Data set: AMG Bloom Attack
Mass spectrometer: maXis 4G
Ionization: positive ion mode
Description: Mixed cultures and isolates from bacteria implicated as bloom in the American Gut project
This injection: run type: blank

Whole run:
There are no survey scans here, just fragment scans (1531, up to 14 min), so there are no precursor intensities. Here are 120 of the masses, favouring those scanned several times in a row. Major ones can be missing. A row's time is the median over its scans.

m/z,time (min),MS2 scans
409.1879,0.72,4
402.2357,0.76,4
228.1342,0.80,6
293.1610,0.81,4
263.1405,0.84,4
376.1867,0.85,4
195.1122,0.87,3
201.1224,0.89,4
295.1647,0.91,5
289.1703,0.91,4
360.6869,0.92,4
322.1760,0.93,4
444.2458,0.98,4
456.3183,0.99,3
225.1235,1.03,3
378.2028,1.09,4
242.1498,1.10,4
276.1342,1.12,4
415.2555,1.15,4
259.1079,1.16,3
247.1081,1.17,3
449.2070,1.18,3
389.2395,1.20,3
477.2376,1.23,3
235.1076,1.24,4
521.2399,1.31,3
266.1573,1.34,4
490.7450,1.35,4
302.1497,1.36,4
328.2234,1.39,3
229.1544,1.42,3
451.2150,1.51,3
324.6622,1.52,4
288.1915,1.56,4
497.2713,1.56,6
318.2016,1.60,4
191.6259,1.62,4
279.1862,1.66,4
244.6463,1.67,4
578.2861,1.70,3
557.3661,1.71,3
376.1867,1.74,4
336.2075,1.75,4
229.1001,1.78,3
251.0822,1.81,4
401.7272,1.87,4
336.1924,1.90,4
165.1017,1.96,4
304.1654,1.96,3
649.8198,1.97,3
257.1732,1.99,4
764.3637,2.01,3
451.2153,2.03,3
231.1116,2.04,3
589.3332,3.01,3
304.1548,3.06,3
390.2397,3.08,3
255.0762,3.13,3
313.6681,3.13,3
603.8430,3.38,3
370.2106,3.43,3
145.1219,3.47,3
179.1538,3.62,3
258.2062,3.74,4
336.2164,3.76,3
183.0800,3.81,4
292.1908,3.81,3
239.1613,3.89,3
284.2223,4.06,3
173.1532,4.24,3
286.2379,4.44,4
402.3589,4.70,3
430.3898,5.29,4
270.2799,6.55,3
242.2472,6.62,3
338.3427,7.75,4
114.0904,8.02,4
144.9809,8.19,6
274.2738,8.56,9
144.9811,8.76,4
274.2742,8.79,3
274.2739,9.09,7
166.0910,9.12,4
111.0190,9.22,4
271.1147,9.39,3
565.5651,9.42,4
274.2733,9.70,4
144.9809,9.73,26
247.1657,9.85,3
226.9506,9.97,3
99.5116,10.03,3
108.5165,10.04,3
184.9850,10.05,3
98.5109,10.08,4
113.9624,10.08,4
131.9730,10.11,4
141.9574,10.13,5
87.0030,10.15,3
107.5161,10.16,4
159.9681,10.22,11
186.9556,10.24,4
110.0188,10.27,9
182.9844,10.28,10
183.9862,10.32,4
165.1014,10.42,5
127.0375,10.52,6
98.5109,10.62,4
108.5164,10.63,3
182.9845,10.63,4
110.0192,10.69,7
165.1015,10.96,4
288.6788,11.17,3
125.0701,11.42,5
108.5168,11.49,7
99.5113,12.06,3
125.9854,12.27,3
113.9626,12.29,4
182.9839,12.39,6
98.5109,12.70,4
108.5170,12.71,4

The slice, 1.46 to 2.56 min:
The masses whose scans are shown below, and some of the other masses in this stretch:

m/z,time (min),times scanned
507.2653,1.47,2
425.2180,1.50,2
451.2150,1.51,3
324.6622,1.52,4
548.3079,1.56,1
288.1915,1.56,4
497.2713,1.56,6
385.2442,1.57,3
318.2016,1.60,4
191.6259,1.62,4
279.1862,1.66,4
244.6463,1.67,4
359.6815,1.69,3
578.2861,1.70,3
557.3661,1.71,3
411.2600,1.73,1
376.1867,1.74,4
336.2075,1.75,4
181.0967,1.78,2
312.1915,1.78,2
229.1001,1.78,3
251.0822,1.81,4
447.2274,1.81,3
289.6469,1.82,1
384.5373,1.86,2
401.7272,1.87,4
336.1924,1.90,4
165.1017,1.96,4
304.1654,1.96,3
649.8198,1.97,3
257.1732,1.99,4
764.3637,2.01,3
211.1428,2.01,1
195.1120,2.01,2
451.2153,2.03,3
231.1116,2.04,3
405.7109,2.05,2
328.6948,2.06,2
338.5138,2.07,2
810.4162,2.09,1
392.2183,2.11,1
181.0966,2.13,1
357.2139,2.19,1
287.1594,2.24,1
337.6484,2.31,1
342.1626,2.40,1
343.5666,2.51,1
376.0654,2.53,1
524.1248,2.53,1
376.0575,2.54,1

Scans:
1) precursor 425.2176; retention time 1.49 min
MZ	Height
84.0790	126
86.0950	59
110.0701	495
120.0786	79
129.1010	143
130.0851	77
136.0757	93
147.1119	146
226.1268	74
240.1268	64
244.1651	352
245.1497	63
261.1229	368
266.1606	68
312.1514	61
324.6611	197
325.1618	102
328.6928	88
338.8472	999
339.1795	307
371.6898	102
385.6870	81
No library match. No formula scored well. By mass alone: 136.0757 C8H10NO+, 110.0701 C5H8N3+, 86.0950 C5H12N+. Commonly read as 110.0701 (histidine immonium), though other structures fit.

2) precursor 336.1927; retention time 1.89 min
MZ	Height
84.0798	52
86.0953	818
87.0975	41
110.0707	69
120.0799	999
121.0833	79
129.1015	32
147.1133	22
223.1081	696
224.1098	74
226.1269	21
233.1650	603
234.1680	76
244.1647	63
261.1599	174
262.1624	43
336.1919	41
[M+H]+ of C17H25N3O4; a weak lead is Leu-Phe-Gly, CC(C)CC(N)C(=O)NC(Cc1ccccc1)C(=O)NCC(=O)O or something close to it.
Annotated peaks:
  336.1919 C17H26N3O4+ precursor
  261.1599 C15H21N2O2+
  244.1647 C11H22N3O3+
  233.1650 C14H21N2O+
  223.1081 C14H13N3+•
  120.0799 C8H10N+
  110.0707 C5H8N3+
  86.0953 C5H12N+
  84.0798 C5H10N+
Structure candidates for C17H25N3O4 [M+H]+, most likely first:
  Leu-Phe-Gly, CC(C)CC(N)C(=O)NC(Cc1ccccc1)C(=O)NCC(=O)O 38%
  Ile-Phe-Gly, CCC(C)C(N)C(=O)NC(Cc1ccccc1)C(=O)NCC(=O)O 7%
  other 55%

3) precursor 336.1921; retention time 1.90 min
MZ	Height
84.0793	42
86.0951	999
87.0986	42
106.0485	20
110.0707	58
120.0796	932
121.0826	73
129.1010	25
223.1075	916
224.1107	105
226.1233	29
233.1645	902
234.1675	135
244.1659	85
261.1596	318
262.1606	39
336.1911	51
[M+H]+ of C17H25N3O4; a weak lead is Leu-Phe-Gly, CC(C)CC(N)C(=O)NC(Cc1ccccc1)C(=O)NCC(=O)O or something close to it. Class: Polypeptides.
Annotated peaks:
  336.1911 C17H26N3O4+ precursor
  261.1596 C15H21N2O2+
  233.1645 C14H21N2O+
  223.1075 C11H15N2O3+
  120.0796 C8H10N+
  110.0707 C5H8N3+
  86.0951 C5H12N+
  84.0793 C5H10N+
Structure candidates for C17H25N3O4 [M+H]+, most likely first:
  Leu-Phe-Gly, CC(C)CC(N)C(=O)NC(Cc1ccccc1)C(=O)NCC(=O)O 38%
  Ile-Phe-Gly, CCC(C)C(N)C(=O)NC(Cc1ccccc1)C(=O)NCC(=O)O 7%
  other 55%

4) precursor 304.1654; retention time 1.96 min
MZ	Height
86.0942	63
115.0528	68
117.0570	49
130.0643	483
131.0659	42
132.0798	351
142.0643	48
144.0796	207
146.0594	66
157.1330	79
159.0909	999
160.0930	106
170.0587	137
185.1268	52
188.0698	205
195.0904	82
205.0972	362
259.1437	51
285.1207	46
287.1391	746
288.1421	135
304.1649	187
[M+H]+ of C16H21N3O3; a weak lead is tryptophylvaline, CC(C)C(NC(=O)C(N)Cc1c[nH]c2ccccc12)C(=O)O or something close to it. Class: Carboxylic acids and derivatives.
Annotated peaks:
  304.1649 C16H22N3O3+ precursor
  287.1391 C16H19N2O3+
  259.1437 C15H19N2O2+
  205.0972 C11H13N2O2+
  195.0904 C13H11N2+
  188.0698 C11H10NO2+
  185.1268 C9H17N2O2+
  170.0587 C11H8NO+
  159.0909 C10H11N2+
  157.1330 C8H17N2O+
  146.0594 C9H8NO+
  144.0796 C10H10N+
  142.0643 C10H8N+
  132.0798 C9H10N+
  130.0643 C9H8N+
  115.0528 C9H7+

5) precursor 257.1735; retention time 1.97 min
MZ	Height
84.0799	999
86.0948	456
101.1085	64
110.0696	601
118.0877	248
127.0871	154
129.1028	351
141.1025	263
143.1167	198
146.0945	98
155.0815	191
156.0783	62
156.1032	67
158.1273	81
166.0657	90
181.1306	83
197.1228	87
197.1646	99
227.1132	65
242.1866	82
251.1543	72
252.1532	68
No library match. No formula scored well. By mass alone: 86.0948 C5H12N+, 84.0799 C5H10N+. Commonly read as 86.0948 (leucine or isoleucine immonium), 84.0799 (lysine or pipecolate immonium), though other structures fit.

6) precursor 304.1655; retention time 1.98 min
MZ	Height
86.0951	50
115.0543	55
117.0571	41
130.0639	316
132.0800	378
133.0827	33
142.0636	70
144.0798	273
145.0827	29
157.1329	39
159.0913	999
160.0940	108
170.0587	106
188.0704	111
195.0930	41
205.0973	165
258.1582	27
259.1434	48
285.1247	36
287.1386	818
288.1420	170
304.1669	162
[M+H]+ of C16H21N3O3; a weak lead is tryptophylvaline, CC(C)C(NC(=O)C(N)Cc1c[nH]c2ccccc12)C(=O)O or something close to it. Class: Carboxylic acids and derivatives.
Annotated peaks:
  304.1669 C16H22N3O3+ precursor
  287.1386 C16H19N2O3+
  259.1434 C15H19N2O2+
  205.0973 C11H13N2O2+
  188.0704 C11H10NO2+
  170.0587 C11H8NO+
  159.0913 C10H11N2+
  144.0798 C10H10N+
  142.0636 C10H8N+
  132.0800 C9H10N+
  130.0639 C9H8N+
  115.0543 C9H7+
  86.0951 C5H12N+

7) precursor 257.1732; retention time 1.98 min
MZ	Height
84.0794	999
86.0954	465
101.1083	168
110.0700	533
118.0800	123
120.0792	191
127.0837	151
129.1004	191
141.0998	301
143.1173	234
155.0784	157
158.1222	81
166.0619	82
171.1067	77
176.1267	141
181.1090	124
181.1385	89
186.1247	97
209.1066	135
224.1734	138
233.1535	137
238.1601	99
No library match. No formula scored well. By mass alone: 110.0700 C5H8N3+, 86.0954 C5H12N+, 84.0794 C5H10N+. Commonly read as 110.0700 (histidine immonium), 86.0954 (leucine or isoleucine immonium), 84.0794 (lysine or pipecolate immonium), though other structures fit.

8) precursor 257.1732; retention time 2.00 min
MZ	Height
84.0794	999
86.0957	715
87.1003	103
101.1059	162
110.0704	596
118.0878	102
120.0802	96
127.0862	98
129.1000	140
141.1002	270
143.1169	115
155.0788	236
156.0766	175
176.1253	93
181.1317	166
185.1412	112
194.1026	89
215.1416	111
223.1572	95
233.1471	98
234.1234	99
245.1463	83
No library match. No formula scored well. By mass alone: 120.0802 C8H10N+, 101.1059 C5H13N2+, 86.0957 C5H12N+, 84.0794 C5H10N+. Commonly read as 86.0957 (leucine or isoleucine immonium), 84.0794 (lysine or pipecolate immonium), though other structures fit.

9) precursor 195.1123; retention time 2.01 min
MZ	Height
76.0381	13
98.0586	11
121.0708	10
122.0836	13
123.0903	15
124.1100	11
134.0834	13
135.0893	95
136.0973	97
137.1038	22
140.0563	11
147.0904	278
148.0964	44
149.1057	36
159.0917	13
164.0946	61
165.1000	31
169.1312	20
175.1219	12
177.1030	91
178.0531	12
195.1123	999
Composition C10H15N2O2+; not identified further. A better scan would help confirm this.
Annotated peaks:
  195.1123 C10H15N2O2+ precursor
  164.0946 C9H12N2O+•
  159.0917 C10H11N2+
  149.1057 C9H13N2+
  147.0904 C9H11N2+
  123.0903 C7H11N2+
  98.0586 C5H8NO+
  76.0381 C2H6NO2+

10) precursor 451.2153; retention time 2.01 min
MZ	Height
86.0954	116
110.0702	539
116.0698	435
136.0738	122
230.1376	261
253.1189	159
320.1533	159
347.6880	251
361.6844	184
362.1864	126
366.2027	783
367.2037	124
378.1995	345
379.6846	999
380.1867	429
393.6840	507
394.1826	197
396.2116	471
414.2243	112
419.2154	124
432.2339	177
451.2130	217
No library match. No formula scored well. By mass alone: 116.0698 C5H10NO2+, 110.0702 C5H8N3+, 86.0954 C5H12N+. Commonly read as 110.0702 (histidine immonium), though other structures fit.

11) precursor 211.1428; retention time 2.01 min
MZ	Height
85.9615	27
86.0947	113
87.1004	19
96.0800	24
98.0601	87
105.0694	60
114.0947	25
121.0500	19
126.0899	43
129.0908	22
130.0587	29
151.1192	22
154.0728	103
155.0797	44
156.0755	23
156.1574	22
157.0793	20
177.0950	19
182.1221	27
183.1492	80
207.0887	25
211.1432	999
Tentative composition C11H19N2O2+.

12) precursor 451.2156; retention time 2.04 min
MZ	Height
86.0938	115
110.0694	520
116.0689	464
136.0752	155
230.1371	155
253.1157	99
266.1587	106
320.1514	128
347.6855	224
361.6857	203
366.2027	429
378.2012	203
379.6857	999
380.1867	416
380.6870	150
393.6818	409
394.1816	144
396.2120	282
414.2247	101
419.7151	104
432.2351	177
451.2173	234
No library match. No formula scored well. By mass alone: 116.0689 C5H10NO2+.

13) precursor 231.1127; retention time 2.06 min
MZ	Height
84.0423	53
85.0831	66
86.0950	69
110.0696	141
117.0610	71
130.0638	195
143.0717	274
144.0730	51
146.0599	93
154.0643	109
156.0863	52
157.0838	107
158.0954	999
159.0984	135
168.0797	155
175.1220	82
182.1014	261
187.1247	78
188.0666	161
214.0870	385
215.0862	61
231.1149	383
Ion C13H15N2O2+, likely [M+H]+ of C13H14N2O2; structure open.
Annotated peaks:
  175.1220 C11H15N2+
  168.0797 C12H10N+
  158.0954 C11H12N+
  154.0643 C11H8N+
  146.0599 C9H8NO+
  143.0717 C10H9N+•
  130.0638 C9H8N+
Structure candidates for C13H14N2O2 [M+H]+, most likely first:
  Tetrahydroharman-3-carboxylic acid, CC1NC(C(=O)O)Cc2c1[nH]c1ccccc21 18%
  other 82%

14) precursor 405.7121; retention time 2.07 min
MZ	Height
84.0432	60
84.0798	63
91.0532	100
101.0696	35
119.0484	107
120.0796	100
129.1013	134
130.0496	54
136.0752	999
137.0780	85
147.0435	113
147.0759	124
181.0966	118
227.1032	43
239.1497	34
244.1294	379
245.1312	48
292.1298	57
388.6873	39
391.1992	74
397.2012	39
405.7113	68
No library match. No formula scored well. By mass alone: 130.0496 C5H8NO3+, 120.0796 C8H10N+, 91.0532 C7H7+, 84.0798 C5H10N+.

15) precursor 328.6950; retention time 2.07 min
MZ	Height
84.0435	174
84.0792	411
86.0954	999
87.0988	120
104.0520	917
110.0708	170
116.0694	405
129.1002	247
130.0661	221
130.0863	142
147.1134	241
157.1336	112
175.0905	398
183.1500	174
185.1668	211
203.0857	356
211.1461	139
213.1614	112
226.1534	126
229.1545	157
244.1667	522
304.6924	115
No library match. No formula scored well. By mass alone: 116.0694 C5H10NO2+, 86.0954 C5H12N+, 84.0792 C5H10N+, 84.0435 C4H6NO+. Commonly read as 86.0954 (leucine or isoleucine immonium), 84.0792 (lysine or pipecolate immonium), 84.0435 (glutamate or glutamine fragment), though other structures fit.

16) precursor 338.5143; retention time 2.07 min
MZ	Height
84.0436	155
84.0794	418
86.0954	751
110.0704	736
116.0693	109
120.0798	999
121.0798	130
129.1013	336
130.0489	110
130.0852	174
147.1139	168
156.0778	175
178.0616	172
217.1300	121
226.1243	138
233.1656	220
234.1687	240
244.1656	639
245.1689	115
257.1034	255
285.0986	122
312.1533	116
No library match. No formula scored well. By mass alone: 130.0489 C5H8NO3+, 120.0798 C8H10N+, 116.0693 C5H10NO2+, 86.0954 C5H12N+, 84.0794 C5H10N+, 84.0436 C4H6NO+. Commonly read as 120.0798 (phenylalanine immonium), 86.0954 (leucine or isoleucine immonium), 84.0794 (lysine or pipecolate immonium), though other structures fit.

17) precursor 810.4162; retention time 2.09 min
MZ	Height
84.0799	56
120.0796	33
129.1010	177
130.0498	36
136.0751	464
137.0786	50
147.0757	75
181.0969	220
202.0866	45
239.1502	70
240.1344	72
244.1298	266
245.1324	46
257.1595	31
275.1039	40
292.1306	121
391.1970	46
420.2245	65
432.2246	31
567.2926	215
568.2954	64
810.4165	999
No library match. No formula scored well. By mass alone: 130.0498 C5H8NO3+, 120.0796 C8H10N+, 84.0799 C5H10N+.

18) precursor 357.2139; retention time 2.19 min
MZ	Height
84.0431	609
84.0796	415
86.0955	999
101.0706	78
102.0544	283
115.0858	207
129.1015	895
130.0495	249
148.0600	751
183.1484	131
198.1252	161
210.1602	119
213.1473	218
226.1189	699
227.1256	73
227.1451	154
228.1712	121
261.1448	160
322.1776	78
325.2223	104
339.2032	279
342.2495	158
Ion C16H29N4O5+, likely [M+H]+ of C16H28N4O5; structure open.
Annotated peaks:
  227.1256 C12H19O4+
  213.1473 C12H21O3+
  198.1252 C14H16N+
  183.1484 C10H19N2O+
  148.0600 C5H10NO4+
  130.0495 C5H8NO3+
  129.1015 C6H13N2O+
  115.0858 C5H11N2O+
  102.0544 C4H8NO2+
  101.0706 C4H9N2O+
  86.0955 C5H12N+
  84.0796 C5H10N+
  84.0431 C4H6NO+

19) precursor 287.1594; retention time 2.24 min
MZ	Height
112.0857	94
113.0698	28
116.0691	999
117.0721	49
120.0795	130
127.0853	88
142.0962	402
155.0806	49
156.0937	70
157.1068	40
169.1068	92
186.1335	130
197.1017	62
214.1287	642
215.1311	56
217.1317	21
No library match. No formula scored well. By mass alone: 142.0962 C6H12N3O+, 120.0795 C8H10N+, 116.0691 C5H10NO2+, 112.0857 C5H10N3+.

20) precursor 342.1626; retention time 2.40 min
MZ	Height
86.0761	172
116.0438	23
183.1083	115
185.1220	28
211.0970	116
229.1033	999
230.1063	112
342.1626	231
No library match. Ranked ion formulas (unconfirmed): C19H24N3OS+ 0.66. The first would be C19H23N3OS as [M+H]+.

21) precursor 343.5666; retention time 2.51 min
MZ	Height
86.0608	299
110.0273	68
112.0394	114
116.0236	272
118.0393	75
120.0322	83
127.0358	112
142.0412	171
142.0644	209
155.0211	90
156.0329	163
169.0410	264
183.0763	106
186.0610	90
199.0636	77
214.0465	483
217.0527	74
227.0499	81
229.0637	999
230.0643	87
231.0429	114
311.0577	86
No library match. No formula scored well. By mass alone: 142.0644 C10H8N+, 112.0394 C5H6NO2+.

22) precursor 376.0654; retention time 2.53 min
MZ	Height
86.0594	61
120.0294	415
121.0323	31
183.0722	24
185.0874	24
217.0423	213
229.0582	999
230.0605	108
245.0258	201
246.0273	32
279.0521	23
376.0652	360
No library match. No formula scored well. By mass alone: 86.0594 C4H8NO+.

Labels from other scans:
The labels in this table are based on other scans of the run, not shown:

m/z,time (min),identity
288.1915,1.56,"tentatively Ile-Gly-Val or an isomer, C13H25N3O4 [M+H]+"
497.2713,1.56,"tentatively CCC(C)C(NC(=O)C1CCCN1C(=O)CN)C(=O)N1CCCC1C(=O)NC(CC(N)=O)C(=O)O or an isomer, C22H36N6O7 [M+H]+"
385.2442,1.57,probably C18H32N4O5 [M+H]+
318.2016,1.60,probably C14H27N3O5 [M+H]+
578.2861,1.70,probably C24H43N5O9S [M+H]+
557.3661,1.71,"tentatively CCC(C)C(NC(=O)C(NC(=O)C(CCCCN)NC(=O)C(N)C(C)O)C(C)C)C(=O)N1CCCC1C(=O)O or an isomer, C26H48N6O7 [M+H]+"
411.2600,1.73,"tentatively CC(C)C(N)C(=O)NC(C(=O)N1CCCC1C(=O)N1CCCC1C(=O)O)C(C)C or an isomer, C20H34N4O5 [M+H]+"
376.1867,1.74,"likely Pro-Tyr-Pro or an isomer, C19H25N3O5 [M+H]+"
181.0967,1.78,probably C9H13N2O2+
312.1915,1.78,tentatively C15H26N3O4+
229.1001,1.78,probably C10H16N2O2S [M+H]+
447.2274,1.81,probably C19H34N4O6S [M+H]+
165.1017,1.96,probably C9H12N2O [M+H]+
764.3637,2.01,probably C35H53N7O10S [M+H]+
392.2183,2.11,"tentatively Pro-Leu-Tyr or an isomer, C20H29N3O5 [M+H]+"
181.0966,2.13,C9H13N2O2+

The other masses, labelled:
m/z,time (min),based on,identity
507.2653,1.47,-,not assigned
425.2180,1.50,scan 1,not assigned
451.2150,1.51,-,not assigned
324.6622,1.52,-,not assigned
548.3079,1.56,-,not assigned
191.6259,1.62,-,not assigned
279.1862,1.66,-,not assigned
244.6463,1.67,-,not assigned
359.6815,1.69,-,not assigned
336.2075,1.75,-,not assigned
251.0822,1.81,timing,probably [M+Na]+ of the molecule that gives 229.1001 (C10H16N2O2S)
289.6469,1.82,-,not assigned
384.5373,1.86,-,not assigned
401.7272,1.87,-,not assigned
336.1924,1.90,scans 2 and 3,"tentatively Leu-Phe-Gly or an isomer, C17H25N3O4 [M+H]+"
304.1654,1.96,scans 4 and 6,"tentatively tryptophylvaline or an isomer, C16H21N3O3 [M+H]+"
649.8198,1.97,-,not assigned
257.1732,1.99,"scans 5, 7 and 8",not assigned
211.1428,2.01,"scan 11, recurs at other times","tentatively C11H19N2O2+ (perhaps background, or a peak's tail)"
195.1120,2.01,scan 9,probably C10H15N2O2+
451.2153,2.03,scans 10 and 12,not assigned
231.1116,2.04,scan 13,probably C13H14N2O2 [M+H]+
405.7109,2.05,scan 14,not assigned
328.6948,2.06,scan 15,not assigned
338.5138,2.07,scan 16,not assigned
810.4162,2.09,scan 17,not assigned
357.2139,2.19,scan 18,probably C16H28N4O5 [M+H]+
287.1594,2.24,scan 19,not assigned
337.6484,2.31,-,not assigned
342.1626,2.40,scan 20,not assigned
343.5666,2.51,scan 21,not assigned
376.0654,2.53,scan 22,not assigned
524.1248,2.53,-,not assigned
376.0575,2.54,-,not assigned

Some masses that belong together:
- At 1.78 min, 2 masses probably come from one molecule, C10H16N2O2S: 229.1001 [M+H]+ and 251.0822 [M+Na]+.